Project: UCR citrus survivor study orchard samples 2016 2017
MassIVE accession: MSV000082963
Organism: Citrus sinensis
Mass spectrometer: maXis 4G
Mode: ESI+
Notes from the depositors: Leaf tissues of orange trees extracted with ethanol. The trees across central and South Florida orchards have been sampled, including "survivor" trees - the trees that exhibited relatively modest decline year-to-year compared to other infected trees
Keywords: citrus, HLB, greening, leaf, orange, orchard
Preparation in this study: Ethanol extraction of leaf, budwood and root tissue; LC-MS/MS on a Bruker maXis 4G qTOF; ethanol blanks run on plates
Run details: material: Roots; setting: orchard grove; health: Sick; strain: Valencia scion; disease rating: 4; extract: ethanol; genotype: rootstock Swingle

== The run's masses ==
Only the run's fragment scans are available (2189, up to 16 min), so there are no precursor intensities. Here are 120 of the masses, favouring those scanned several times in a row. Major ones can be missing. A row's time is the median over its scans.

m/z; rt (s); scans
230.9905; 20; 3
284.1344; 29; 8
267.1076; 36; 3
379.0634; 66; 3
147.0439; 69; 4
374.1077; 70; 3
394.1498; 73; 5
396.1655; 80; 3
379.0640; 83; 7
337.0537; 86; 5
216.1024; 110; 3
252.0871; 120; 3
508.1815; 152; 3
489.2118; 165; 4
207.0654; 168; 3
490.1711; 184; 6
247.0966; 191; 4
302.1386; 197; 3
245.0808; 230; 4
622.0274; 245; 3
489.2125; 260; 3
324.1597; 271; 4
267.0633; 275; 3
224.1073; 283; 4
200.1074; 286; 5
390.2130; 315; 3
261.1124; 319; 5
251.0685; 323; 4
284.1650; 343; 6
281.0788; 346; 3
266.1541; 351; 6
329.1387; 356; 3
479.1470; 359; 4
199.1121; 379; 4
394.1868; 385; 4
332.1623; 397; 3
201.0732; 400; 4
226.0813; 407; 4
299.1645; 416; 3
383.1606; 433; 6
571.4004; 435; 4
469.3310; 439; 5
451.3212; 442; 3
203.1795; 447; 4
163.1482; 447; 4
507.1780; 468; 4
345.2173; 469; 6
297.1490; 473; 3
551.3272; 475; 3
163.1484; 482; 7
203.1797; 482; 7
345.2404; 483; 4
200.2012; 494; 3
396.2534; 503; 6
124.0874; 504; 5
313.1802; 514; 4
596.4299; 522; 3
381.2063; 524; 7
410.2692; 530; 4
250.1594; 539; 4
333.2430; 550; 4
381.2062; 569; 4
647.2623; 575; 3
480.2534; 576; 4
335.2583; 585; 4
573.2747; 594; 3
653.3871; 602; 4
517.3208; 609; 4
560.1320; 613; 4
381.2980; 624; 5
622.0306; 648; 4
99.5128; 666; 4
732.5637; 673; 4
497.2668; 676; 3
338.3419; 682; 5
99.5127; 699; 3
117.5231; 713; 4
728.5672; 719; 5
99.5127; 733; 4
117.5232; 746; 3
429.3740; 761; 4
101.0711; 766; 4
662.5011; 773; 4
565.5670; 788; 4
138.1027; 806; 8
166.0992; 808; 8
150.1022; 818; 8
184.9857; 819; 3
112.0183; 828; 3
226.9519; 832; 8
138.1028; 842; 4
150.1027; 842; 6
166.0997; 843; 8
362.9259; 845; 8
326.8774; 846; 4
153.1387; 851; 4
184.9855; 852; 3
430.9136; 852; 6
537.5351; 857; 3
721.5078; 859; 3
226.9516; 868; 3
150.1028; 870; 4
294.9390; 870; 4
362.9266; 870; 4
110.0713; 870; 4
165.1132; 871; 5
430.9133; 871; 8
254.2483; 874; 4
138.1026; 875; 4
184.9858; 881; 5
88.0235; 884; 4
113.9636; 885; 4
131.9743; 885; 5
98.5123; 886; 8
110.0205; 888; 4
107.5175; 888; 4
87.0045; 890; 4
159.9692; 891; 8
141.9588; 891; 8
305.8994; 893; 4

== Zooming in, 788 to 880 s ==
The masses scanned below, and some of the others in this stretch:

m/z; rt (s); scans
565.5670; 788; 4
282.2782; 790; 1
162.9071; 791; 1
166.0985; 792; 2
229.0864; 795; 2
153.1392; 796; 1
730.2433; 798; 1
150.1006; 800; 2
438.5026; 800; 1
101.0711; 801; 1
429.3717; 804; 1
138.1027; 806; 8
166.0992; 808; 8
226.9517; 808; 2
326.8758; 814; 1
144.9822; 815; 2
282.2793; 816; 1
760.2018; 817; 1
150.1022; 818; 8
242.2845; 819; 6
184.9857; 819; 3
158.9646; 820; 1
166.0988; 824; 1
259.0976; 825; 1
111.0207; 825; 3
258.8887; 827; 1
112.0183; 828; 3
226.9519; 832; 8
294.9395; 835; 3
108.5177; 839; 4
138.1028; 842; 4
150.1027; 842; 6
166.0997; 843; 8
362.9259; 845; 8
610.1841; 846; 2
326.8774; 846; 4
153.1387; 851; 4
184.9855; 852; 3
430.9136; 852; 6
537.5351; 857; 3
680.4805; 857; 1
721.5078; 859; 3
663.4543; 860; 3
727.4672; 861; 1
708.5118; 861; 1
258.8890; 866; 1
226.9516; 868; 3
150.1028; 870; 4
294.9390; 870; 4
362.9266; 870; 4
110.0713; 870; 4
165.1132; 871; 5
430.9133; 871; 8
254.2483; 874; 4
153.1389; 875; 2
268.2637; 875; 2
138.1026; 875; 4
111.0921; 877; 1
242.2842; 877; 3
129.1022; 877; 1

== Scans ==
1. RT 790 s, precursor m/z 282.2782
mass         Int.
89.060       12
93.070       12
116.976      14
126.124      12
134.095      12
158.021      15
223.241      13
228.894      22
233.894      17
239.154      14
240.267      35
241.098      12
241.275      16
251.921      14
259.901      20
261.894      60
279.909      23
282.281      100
Best ion formula, uncertain: C18H36NO+. A better scan would help confirm this. Much of the strong signal is not assigned to this ion.

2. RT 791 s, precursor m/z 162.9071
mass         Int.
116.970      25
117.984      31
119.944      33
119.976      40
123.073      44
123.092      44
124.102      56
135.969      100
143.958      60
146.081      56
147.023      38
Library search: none. No formula scored well.

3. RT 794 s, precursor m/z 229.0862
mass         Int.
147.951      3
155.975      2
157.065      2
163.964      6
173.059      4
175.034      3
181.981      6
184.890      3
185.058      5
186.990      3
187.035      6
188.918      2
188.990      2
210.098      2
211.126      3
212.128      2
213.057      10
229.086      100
Best ion formula, uncertain: C14H13O3+.

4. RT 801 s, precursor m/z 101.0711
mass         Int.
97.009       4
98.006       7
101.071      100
Best ion formula, uncertain: C4H9N2O+.

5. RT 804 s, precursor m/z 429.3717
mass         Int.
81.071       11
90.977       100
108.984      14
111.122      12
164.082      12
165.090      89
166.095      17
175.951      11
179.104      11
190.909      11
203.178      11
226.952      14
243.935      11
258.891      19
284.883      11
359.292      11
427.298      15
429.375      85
The ion is C29H49O2+. A better scan would help confirm this. Much of the strong signal is not assigned to this ion.

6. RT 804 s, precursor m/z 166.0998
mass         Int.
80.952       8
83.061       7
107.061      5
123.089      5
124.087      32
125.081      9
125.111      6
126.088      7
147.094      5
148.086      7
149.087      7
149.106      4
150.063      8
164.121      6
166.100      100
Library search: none. No formula scored well.

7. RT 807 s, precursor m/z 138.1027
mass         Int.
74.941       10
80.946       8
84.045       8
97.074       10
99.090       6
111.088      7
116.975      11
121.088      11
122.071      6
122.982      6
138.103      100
Best ion formula, uncertain: C7H12N3+.

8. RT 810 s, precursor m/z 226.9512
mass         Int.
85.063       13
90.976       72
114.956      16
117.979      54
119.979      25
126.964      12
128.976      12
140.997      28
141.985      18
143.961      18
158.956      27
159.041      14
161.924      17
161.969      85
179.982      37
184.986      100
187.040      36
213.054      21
Likely salt cluster ion. A better scan would help confirm this. (p = 0.78)

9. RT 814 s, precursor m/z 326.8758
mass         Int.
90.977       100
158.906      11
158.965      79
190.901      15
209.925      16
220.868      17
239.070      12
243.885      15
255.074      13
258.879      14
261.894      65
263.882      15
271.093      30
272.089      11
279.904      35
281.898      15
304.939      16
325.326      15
Likely inorganic or metal-containing ion. (p = 0.65)

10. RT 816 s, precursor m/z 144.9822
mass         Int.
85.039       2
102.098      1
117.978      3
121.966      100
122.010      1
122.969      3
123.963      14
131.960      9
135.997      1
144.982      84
Likely inorganic or metal-containing ion. (p = 0.80)

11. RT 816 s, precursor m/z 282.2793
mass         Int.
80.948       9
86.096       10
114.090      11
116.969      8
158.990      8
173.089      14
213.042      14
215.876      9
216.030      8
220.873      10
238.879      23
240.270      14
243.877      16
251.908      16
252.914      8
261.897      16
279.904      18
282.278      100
Best ion formula, uncertain: C18H36NO+.

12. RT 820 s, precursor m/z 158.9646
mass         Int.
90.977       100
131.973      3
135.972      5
Likely salt cluster ion. A better scan would help confirm this. (p = 0.95)

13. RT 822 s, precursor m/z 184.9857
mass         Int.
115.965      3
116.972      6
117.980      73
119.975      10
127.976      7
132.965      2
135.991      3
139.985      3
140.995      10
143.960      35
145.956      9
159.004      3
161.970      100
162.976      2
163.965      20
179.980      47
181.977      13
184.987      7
Likely inorganic or metal-containing ion. (p = 0.80)

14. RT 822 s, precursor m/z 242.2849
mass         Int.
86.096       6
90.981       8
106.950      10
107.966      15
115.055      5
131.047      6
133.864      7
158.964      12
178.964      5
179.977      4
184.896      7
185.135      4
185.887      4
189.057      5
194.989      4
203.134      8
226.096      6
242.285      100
Best ion formula, uncertain: C16H36N+. A better scan would help confirm this.

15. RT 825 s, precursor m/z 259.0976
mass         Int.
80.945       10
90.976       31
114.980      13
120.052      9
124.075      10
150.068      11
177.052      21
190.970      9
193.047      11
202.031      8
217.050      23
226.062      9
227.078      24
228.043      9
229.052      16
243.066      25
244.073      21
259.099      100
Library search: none. No formula scored well. Mass differences fit C3H6 to 217.050.

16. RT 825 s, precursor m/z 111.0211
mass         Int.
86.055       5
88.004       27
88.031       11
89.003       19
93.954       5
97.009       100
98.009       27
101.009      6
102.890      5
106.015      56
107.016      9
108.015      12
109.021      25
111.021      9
Best ion formula, uncertain: C2H8O3P+. A better scan would help confirm this.

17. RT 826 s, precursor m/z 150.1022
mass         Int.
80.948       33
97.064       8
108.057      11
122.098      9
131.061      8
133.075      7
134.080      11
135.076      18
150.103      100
Best ion formula, uncertain: C8H12N3+. A better scan would help confirm this.

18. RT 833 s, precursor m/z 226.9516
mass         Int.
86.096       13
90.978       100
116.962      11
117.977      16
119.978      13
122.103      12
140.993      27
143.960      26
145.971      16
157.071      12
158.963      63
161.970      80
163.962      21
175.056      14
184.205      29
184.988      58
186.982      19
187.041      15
Likely salt cluster ion. (p = 0.80)

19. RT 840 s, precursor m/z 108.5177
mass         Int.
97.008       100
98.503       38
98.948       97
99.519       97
Likely inorganic or metal-containing ion. A better scan would help confirm this. (p = 0.76)

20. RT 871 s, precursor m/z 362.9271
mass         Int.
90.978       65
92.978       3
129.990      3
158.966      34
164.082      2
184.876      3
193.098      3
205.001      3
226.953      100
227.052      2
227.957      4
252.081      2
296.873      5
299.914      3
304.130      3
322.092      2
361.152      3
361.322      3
Likely salt cluster ion. (p = 0.80)

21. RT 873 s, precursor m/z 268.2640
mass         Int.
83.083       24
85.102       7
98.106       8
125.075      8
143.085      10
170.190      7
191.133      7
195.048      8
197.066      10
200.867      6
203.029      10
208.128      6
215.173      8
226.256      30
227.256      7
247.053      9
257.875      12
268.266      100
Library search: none. No formula scored well. By mass alone: 170.190 C11H24N+.

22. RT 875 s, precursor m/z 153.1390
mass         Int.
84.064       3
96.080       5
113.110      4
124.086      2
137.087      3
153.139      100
The ion is C9H17N2+.

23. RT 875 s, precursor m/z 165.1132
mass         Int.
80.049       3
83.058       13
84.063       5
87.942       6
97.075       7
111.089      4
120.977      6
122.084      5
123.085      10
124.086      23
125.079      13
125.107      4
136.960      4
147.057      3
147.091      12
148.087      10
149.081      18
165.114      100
The ion is C8H13N4+. A better scan would help confirm this.

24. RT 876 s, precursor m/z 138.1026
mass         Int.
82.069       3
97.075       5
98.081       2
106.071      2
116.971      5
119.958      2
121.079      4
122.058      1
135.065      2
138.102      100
Best ion formula, uncertain: C7H12N3+.

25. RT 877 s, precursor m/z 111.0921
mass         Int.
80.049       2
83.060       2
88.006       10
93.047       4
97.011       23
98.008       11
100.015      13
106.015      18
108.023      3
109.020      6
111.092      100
Best ion formula, uncertain: C6H11N2+. A better scan would help confirm this.

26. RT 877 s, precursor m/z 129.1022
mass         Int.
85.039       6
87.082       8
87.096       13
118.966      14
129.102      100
The ion is C6H13N2O+. A better scan would help confirm this.

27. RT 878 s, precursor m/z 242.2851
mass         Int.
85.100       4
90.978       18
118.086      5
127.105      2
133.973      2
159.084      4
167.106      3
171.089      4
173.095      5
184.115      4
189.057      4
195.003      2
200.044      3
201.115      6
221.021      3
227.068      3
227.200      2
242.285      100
The ion is C16H36N+. A better scan would help confirm this.

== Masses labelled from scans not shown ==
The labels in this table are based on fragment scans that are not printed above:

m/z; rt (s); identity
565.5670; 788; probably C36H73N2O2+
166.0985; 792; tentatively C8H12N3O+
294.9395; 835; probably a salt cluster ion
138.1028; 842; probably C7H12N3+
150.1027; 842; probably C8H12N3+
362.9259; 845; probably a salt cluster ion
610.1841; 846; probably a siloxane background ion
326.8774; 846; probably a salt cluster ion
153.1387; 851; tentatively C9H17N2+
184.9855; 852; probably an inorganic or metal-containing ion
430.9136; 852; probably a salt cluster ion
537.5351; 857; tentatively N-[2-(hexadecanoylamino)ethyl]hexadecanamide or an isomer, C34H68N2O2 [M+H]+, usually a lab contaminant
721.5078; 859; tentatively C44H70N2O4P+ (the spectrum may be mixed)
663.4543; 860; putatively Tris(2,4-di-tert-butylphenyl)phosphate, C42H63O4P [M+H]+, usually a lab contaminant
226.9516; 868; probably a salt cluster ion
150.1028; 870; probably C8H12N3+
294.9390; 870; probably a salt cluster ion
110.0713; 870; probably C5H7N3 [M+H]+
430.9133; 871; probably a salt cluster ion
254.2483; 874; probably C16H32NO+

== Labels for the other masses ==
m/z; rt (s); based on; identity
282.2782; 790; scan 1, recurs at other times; tentatively C18H36NO+ (the spectrum may be mixed) (perhaps background, or a peak's tail)
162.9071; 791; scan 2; unassigned
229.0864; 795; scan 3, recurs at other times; tentatively C14H13O3+ (perhaps background, or a peak's tail)
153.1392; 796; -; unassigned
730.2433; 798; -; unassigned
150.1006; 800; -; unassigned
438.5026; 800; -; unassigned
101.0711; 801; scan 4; tentatively C4H9N2O+
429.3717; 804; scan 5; probably C29H49O2+ (the spectrum may be mixed)
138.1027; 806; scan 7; tentatively C7H12N3+
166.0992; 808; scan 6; unassigned
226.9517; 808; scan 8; probably a salt cluster ion
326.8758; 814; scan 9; probably an inorganic or metal-containing ion
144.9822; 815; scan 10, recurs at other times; probably an inorganic or metal-containing ion (perhaps background, or a peak's tail)
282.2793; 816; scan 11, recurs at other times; tentatively C18H36NO+ (perhaps background, or a peak's tail)
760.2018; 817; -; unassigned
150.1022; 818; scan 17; tentatively C8H12N3+
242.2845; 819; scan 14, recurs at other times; tentatively C16H36N+ (perhaps background, or a peak's tail)
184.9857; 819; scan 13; probably an inorganic or metal-containing ion
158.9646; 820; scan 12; probably a salt cluster ion
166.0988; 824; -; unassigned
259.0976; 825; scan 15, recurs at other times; unassigned (perhaps background, or a peak's tail)
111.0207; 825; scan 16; tentatively C2H8O3P+
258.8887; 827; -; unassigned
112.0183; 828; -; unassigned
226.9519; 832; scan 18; probably a salt cluster ion
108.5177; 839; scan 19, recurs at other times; probably an inorganic or metal-containing ion (perhaps background, or a peak's tail)
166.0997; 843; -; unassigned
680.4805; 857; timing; probably [M+NH4]+ of the molecule that gives 663.4543 (putatively Tris(2,4-di-tert-butylphenyl)phosphate), usually a lab contaminant
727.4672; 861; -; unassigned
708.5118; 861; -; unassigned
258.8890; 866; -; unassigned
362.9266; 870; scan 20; probably a salt cluster ion
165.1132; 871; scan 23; probably C8H13N4+
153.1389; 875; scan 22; probably C9H17N2+
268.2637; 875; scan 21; unassigned
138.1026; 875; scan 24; tentatively C7H12N3+
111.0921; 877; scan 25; tentatively C6H11N2+
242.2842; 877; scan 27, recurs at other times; probably C16H36N+ (perhaps background, or a peak's tail)
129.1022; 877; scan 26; probably C6H13N2O+

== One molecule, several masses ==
- At 860 s, 2 masses probably come from one molecule, putatively Tris(2,4-di-tert-butylphenyl)phosphate (C42H63O4P), usually a lab contaminant: 663.4543 [M+H]+ and 680.4805 [M+NH4]+.